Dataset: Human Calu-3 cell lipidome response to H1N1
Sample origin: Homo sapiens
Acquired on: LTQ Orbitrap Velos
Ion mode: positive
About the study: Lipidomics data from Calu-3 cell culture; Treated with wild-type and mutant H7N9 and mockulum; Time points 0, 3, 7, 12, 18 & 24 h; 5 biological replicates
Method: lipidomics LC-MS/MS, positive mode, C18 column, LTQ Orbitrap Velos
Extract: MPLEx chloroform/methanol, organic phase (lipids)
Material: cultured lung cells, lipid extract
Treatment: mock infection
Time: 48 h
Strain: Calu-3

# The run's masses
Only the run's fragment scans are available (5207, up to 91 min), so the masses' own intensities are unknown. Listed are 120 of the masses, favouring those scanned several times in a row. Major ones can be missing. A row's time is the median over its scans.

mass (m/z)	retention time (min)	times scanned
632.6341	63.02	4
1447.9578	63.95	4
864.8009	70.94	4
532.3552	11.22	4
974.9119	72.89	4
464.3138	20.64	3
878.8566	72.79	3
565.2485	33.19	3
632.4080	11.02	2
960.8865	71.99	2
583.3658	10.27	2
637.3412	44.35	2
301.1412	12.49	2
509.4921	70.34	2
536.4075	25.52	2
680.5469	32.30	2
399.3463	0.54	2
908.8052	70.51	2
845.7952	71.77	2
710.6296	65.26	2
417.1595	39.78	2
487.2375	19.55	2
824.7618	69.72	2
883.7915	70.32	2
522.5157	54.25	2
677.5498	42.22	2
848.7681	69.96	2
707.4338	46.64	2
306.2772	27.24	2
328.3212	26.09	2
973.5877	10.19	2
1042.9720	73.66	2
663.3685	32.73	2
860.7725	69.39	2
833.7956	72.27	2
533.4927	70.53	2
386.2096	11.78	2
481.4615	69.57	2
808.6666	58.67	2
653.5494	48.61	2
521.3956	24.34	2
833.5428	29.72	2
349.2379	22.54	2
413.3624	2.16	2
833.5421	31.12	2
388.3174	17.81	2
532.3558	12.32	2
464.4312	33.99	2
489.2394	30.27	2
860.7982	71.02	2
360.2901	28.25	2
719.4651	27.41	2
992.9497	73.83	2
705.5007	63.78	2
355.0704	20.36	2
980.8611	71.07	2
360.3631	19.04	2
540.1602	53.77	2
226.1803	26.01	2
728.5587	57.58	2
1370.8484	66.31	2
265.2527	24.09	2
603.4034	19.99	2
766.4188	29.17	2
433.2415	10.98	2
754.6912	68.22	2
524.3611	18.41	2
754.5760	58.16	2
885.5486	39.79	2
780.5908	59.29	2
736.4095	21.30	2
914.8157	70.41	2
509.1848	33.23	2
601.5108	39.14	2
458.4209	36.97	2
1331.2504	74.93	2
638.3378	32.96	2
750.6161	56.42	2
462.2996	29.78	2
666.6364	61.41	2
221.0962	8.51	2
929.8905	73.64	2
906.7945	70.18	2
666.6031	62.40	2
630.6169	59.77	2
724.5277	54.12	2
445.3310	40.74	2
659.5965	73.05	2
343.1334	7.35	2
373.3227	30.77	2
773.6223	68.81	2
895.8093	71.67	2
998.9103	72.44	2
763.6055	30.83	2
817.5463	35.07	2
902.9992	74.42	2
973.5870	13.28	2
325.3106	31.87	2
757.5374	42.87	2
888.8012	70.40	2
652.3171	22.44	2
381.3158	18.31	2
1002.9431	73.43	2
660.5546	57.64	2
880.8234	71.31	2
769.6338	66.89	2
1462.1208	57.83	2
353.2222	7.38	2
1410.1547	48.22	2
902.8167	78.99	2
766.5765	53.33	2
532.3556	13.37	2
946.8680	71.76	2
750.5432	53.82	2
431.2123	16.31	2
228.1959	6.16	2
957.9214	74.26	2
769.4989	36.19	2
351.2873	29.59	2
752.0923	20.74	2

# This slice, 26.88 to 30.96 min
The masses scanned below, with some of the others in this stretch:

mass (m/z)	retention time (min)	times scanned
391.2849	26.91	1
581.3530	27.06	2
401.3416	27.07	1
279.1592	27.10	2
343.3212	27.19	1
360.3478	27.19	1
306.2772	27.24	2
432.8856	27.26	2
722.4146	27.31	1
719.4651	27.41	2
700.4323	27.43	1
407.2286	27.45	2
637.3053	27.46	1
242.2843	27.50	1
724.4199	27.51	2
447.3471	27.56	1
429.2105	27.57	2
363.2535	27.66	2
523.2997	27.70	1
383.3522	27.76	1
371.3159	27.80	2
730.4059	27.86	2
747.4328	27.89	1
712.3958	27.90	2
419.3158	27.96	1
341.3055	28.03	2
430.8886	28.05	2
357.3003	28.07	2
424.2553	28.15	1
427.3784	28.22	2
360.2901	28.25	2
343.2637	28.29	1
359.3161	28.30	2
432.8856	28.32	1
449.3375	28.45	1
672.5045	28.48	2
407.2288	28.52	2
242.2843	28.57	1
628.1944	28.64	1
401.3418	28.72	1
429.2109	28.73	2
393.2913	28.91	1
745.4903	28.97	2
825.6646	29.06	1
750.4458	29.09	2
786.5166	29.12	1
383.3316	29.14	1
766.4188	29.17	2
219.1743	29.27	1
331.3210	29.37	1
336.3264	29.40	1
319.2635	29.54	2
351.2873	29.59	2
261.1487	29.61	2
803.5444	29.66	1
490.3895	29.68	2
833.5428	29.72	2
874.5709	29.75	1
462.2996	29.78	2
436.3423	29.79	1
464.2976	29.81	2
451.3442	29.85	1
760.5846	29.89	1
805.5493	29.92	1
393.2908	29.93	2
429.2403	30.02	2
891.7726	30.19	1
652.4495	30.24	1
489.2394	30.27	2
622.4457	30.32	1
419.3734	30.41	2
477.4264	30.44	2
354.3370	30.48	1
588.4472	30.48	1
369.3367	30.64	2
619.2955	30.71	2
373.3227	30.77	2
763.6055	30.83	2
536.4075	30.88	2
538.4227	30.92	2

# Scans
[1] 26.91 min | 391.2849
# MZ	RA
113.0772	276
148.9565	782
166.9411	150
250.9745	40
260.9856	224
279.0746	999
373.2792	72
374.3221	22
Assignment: Best ion formula, uncertain: C24H39O4+. A better scan would help confirm this. Much of the strong signal is not assigned to this ion.

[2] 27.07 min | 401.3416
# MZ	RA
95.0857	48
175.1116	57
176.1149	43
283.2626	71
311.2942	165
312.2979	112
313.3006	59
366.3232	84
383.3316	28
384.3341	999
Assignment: Composition C27H45O2+; not identified further. Much of the strong signal is not assigned to this ion.

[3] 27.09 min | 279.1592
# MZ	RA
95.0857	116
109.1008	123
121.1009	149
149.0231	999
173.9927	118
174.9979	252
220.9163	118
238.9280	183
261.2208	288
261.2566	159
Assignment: Likely formula C16H22O4 ([M+H]+, ion C16H23O4+).
Possible structures for C16H22O4 [M+H]+ (probability): Dibutyl phthalate, CCCCOC(=O)c1ccccc1C(=O)OCCCC: 9%; Diisobutyl phthalate, CC(C)COC(=O)c1ccccc1C(=O)OCC(C)C: 3%; something else: 88%
Fragment ions: m/z 95.0857 C7H11+; m/z 109.1008 C8H13+; m/z 121.1009 C9H13+; m/z 149.0231 C8H5O3+

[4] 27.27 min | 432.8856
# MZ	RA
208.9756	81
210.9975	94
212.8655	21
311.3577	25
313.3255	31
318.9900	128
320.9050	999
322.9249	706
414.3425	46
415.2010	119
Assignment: Likely inorganic or metal-containing ion. A better scan would help confirm this.

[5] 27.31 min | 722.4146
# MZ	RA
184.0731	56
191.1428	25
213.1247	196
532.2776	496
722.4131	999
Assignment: Tentatively Antioxidant TH-1790, Cc1cc(C(C)(C)C)c(O)c(C)c1Cn1c(=O)n(Cc2c(C)cc(C(C)(C)C)c(O)c2C)c(=O)n(Cc2c(C)cc(C(C)(C)C)c(O)c2C)c1=O (C42H57N3O6, [M+Na]+).
Possible structures for C42H57N3O6 [M+Na]+ (probability): Antioxidant TH-1790, Cc1cc(C(C)(C)C)c(O)c(C)c1Cn1c(=O)n(Cc2c(C)cc(C(C)(C)C)c(O)c2C)c(=O)n(Cc2c(C)cc(C(C)(C)C)c(O)c2C)c1=O: 57%; CCc1cc(Cn2c(=O)n(Cc3cc(CC)c(O)c(C(C)(C)C)c3)c(=O)n(Cc3cc(CC)c(O)c(C(C)(C)C)c3)c2=O)cc(C(C)(C)C)c1O: 4%; CC(C)c1cc(Cn2c(=O)n(Cc3cc(C(C)C)c(O)c(C(C)C)c3)c(=O)n(Cc3cc(C(C)C)c(O)c(C(C)C)c3)c2=O)cc(C(C)C)c1O: 4%; something else: 35%
Fragment ions: m/z 191.1428 C13H19O+; m/z 213.1247 C13H18NaO+; m/z 532.2776 C29H39N3NaO5+; m/z 722.4131 precursor

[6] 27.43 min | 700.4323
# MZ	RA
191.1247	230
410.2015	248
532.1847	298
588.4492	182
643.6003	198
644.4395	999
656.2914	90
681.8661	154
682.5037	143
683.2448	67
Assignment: Best ion formula, uncertain: C42H58N3O6+. This ion alone may not settle the call.

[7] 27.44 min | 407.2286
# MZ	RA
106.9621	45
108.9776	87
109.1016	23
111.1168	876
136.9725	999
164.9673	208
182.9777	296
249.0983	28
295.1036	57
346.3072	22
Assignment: Likely formula C20H38O4S2 ([M+H]+, ion C20H39O4S2+).
Possible structures for C20H38O4S2 [M+H]+ (probability): CCCCC(CC)COC(=O)CSSCC(=O)OCC(CC)CCCC: 14%; CC(C)CCCCCOC(=O)CSSCC(=O)OCCCCCC(C)C: 12%; octyl 2-[(2-octoxy-2-oxoethyl)disulfanyl]acetate, CCCCCCCCOC(=O)CSSCC(=O)OCCCCCCCC: 6%; something else: 68%
Fragment ions: m/z 106.9621 C2H3OS2+; m/z 108.9776 C2H5OS2+; m/z 111.1168 C8H15+; m/z 136.9725 C3H5O2S2+; m/z 164.9673 C4H5O3S2+; m/z 182.9777 C4H7O4S2+; m/z 295.1036 C12H23O4S2+

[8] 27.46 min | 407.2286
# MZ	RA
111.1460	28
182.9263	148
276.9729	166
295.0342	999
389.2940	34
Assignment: Composition C20H39O4S2+; not identified further. A better scan would help confirm this. Much of the strong signal is not assigned to this ion.

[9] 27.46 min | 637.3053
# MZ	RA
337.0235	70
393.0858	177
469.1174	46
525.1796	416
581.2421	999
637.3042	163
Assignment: Tentative formulas, best first: C27H50NaO15+, score 0.57. The first would be C27H50O15 as [M+Na]+. Under C27H50NaO15+: fragments: 581.2421 C23H42NaO15+, 525.1796 C19H34NaO15+, 469.1174 C15H26NaO15+, 393.0858 C11H21O15+. Neutral losses: C4H8 to 581.2421.

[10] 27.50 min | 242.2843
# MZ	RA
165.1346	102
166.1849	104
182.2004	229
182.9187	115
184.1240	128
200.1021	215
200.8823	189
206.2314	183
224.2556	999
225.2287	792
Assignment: Composition C16H36N+; not identified further.

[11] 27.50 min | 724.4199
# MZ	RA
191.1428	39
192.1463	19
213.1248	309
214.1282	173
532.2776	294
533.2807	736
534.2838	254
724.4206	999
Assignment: Best ion formula, uncertain: C42H57N3NaO6+. The selected precursor is its M+2 isotope peak.

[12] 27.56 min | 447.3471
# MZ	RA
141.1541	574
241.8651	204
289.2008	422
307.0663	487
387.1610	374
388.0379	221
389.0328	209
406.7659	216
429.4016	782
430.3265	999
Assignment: Best ion formula, uncertain: C28H47O4+. A better scan would help confirm this.

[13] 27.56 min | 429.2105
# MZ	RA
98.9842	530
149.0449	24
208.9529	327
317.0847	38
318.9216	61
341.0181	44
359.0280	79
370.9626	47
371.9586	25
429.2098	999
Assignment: Likely formula C20H38O4S2 ([M+Na]+, ion C20H38NaO4S2+). This ion alone may not settle the call.
Fragment ions: m/z 149.0449 C6H13S2+; m/z 317.0847 C12H22NaO4S2+; m/z 429.2098 precursor

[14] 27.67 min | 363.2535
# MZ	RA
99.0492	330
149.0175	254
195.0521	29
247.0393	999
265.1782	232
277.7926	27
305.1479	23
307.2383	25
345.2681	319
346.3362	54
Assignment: Composition C22H35O4+; not identified further. A better scan would help confirm this. Much of the strong signal is not assigned to this ion.

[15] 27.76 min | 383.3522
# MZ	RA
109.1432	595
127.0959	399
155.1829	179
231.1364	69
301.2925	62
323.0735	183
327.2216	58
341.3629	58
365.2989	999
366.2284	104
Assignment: Composition C24H47O3+; not identified further. A better scan would help confirm this. Much of the strong signal is not assigned to this ion.

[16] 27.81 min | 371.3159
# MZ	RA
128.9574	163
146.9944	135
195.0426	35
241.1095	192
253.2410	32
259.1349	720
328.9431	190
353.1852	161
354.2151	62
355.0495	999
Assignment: Composition C22H43O4+; not identified further. A better scan would help confirm this. Much of the strong signal is not assigned to this ion.

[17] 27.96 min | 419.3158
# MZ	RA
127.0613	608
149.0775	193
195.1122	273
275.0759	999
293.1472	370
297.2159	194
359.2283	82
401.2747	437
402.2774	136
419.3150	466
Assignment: Best ion formula, uncertain: C26H43O4+. A better scan would help confirm this. Much of the strong signal is not assigned to this ion.

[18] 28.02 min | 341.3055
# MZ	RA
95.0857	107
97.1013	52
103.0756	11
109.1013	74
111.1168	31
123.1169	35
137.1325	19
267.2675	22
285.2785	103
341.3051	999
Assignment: Composition C21H41O3+; not identified further. Class: Glycerolipids.
Fragment ions: m/z 95.0857 C7H11+; m/z 97.1013 C7H13+; m/z 103.0756 C5H11O2+; m/z 109.1013 C8H13+; m/z 111.1168 C8H15+; m/z 123.1169 C9H15+; m/z 137.1325 C10H17+; m/z 267.2675 C18H35O+ loss of C3H6O2; m/z 285.2785 C18H37O2+ loss of C3H4O; m/z 341.3051 precursor

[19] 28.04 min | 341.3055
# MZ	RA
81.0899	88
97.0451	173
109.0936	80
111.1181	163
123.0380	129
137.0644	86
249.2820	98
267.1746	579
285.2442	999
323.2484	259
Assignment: Best ion formula, uncertain: C21H41O3+. A better scan would help confirm this.

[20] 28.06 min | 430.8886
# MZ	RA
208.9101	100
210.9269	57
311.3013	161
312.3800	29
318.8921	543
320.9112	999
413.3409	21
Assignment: Likely inorganic or metal-containing ion. A better scan would help confirm this.

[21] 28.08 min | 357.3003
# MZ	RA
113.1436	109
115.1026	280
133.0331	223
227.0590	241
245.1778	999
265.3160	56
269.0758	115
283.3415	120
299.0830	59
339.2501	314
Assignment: Composition C21H41O4+; not identified further. A better scan would help confirm this. Much of the strong signal is not assigned to this ion.

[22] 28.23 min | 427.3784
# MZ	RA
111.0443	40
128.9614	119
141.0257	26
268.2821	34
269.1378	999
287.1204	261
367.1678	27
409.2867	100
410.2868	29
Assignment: Composition C26H51O4+; not identified further. A better scan would help confirm this. Much of the strong signal is not assigned to this ion.

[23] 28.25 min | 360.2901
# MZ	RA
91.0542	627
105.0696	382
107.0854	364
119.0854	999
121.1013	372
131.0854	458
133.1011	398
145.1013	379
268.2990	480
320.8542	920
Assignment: Composition C23H38NO2+; not identified further.
Fragment ions: m/z 91.0542 C7H7+; m/z 105.0696 C8H9+; m/z 107.0854 C8H11+; m/z 119.0854 C9H11+; m/z 121.1013 C9H13+; m/z 131.0854 C10H11+; m/z 133.1011 C10H13+; m/z 145.1013 C11H13+

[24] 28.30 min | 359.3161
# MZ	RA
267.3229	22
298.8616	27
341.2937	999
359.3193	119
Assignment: Best ion formula, uncertain: C21H43O4+. This ion alone may not settle the call. Much of the strong signal is not assigned to this ion.

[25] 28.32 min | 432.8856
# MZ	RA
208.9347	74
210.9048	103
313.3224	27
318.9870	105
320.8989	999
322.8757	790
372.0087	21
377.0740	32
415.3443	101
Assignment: Likely inorganic or metal-containing ion. A better scan would help confirm this.

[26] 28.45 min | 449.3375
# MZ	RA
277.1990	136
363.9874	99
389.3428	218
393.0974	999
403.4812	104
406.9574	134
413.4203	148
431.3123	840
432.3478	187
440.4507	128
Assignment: Best ion formula, uncertain: C26H45N2O4+. A better scan would help confirm this.

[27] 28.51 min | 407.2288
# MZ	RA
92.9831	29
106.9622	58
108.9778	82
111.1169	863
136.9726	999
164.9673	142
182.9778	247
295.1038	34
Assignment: Likely formula C20H38O4S2 ([M+H]+, ion C20H39O4S2+).
Possible structures for C20H38O4S2 [M+H]+ (probability): CCCCC(CC)COC(=O)CSSCC(=O)OCC(CC)CCCC: 14%; CC(C)CCCCCOC(=O)CSSCC(=O)OCCCCCC(C)C: 12%; octyl 2-[(2-octoxy-2-oxoethyl)disulfanyl]acetate, CCCCCCCCOC(=O)CSSCC(=O)OCCCCCCCC: 6%; something else: 68%
Fragment ions: m/z 106.9622 C2H3OS2+; m/z 108.9778 C2H5OS2+; m/z 111.1169 C8H15+; m/z 136.9726 C3H5O2S2+; m/z 164.9673 C4H5O3S2+; m/z 182.9778 C4H7O4S2+

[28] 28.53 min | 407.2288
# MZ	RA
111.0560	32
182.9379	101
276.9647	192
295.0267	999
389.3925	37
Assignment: Composition C20H39O4S2+; not identified further. A better scan would help confirm this. Much of the strong signal is not assigned to this ion.

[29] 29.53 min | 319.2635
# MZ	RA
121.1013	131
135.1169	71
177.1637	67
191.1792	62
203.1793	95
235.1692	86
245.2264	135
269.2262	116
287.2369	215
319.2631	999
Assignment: [M+H]+ of FA 20:4 methyl ester, C21H34O2; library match, given at the level the spectrum supports.
Fragment ions: m/z 121.1013 C9H13+; m/z 135.1169 C10H15+; m/z 177.1637 C13H21+; m/z 191.1792 C14H23+; m/z 203.1793 C15H23+; m/z 235.1692 C15H23O2+ loss of C6H12; m/z 245.2264 C18H29+ loss of C3H6O2; m/z 269.2262 C20H29+; m/z 287.2369 C20H31O+ loss of CH4O; m/z 319.2631 precursor

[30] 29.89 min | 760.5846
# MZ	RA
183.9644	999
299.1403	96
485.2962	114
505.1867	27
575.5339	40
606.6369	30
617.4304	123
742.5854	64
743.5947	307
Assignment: Composition C42H83NO8P+; not identified further.
Fragment ions: m/z 183.9644 C2H3NO7P+; m/z 299.1403 C15H24O4P+

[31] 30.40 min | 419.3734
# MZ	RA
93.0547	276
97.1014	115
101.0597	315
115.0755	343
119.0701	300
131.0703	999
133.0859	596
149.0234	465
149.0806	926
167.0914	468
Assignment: Likely formula C24H50O5 ([M+H]+, ion C24H51O5+). Class: Glycerolipids.
Possible structures for C24H50O5 [M+H]+ (probability): CC(C)CCCCCCCCCCCCCCCOCC(O)COCC(O)CO: 17%; CCCCCCC(C)CCCCCCCCCCOCC(O)COCC(O)CO: 10%; 3-(2-hydroxy-3-octadecoxypropoxy)propane-1,2-diol, CCCCCCCCCCCCCCCCCCOCC(O)COCC(O)CO: 8%; something else: 65%
Fragment ions: m/z 93.0547 C3H9O3+; m/z 97.1014 C7H13+; m/z 101.0597 C5H9O2+; m/z 115.0755 C6H11O2+; m/z 119.0701 C5H11O3+; m/z 131.0703 C6H11O3+; m/z 149.0806 C6H13O4+; m/z 167.0914 C6H15O5+

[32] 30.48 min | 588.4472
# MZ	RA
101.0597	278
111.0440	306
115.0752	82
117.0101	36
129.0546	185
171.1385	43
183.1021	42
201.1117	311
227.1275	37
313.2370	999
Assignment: Likely formula C32H58O8 ([M+NH4]+, ion C32H62NO8+).
Fragment ions: m/z 101.0597 C5H9O2+; m/z 111.0440 C6H7O2+; m/z 115.0752 C6H11O2+; m/z 129.0546 C6H9O3+; m/z 171.1385 C10H19O2+; m/z 183.1021 C10H15O3+; m/z 201.1117 C10H17O4+; m/z 313.2370 C18H33O4+

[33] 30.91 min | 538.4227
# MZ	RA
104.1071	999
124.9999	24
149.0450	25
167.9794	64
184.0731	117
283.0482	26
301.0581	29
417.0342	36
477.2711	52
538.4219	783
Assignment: Likely formula C28H60NO6P ([M+H]+, ion C28H61NO6P+).
Fragment ions: m/z 104.1071 C5H14NO+; m/z 184.0731 C5H15NO4P+; m/z 538.4219 precursor

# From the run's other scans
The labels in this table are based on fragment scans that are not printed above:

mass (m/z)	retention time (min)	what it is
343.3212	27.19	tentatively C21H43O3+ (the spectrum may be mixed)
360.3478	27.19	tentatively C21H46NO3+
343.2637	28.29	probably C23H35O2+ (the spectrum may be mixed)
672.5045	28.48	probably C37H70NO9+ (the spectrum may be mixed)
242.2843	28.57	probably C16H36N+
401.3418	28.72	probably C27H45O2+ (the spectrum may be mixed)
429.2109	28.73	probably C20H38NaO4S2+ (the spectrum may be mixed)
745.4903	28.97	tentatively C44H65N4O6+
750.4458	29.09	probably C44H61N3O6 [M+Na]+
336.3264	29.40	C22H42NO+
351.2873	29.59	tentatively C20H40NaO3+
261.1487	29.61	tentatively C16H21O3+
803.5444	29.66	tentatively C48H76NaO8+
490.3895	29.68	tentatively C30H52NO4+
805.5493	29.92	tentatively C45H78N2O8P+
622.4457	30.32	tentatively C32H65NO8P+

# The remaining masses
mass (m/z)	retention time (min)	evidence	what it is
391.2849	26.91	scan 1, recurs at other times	tentatively C24H39O4+ (the spectrum may be mixed) (perhaps background, or a peak's tail)
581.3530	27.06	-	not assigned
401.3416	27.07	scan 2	probably C27H45O2+ (the spectrum may be mixed)
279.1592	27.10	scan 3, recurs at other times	probably C16H22O4 [M+H]+ (perhaps background, or a peak's tail)
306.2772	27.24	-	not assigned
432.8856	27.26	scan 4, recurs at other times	probably an inorganic or metal-containing ion (perhaps background, or a peak's tail)
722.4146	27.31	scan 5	tentatively Antioxidant TH-1790, C42H57N3O6 [M+Na]+, usually a lab contaminant
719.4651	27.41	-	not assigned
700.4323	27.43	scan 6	tentatively C42H58N3O6+
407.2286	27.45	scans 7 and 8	probably C20H38O4S2 [M+H]+
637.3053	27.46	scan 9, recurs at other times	not assigned (perhaps background, or a peak's tail)
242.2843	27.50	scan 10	probably C16H36N+
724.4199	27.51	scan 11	perhaps an isotope peak of C42H57N3NaO6+
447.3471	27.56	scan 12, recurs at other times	tentatively C28H47O4+ (perhaps background, or a peak's tail)
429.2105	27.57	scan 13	probably C20H38O4S2 [M+Na]+
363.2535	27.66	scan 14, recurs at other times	probably C22H35O4+ (the spectrum may be mixed) (perhaps background, or a peak's tail)
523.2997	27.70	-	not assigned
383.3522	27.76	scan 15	probably C24H47O3+ (the spectrum may be mixed)
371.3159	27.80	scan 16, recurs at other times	probably C22H43O4+ (the spectrum may be mixed) (perhaps background, or a peak's tail)
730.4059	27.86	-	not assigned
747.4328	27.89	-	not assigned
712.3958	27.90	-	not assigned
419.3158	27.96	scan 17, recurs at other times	tentatively C26H43O4+ (the spectrum may be mixed) (perhaps background, or a peak's tail)
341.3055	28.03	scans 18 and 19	C21H41O3+
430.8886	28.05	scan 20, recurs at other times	probably an inorganic or metal-containing ion (perhaps background, or a peak's tail)
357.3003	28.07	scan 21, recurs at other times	probably C21H41O4+ (the spectrum may be mixed) (perhaps background, or a peak's tail)
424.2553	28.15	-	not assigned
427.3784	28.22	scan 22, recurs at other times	probably C26H51O4+ (the spectrum may be mixed) (perhaps background, or a peak's tail)
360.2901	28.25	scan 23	C23H38NO2+
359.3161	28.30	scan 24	tentatively C21H43O4+ (the spectrum may be mixed)
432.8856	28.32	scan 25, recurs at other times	probably an inorganic or metal-containing ion (perhaps background, or a peak's tail)
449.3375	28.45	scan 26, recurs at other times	tentatively C26H45N2O4+ (perhaps background, or a peak's tail)
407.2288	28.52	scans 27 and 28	probably C20H38O4S2 [M+H]+
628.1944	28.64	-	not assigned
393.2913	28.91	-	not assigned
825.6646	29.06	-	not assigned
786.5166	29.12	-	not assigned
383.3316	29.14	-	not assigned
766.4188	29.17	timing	probably [M+K]+ of the molecule that gives 750.4458 (C44H61N3O6)
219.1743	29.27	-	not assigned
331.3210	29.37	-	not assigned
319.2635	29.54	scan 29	putatively FA 20:4 methyl ester, C21H34O2 [M+H]+
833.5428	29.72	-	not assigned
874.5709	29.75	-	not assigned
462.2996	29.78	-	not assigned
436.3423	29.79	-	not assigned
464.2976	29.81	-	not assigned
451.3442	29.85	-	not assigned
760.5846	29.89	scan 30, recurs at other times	C42H83NO8P+ (perhaps background, or a peak's tail)
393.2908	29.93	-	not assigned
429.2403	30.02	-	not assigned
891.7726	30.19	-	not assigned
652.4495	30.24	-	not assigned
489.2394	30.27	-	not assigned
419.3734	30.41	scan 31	probably C24H50O5 [M+H]+
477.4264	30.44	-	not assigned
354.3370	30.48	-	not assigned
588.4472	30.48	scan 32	probably C32H58O8 [M+NH4]+
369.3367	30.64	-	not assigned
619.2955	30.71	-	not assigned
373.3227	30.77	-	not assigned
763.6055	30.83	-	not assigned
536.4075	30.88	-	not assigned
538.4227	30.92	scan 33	probably C28H60NO6P [M+H]+

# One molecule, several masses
- At 29.09 min, 2 masses probably come from one molecule, C44H61N3O6: 750.4458 [M+Na]+ and 766.4188 [M+K]+.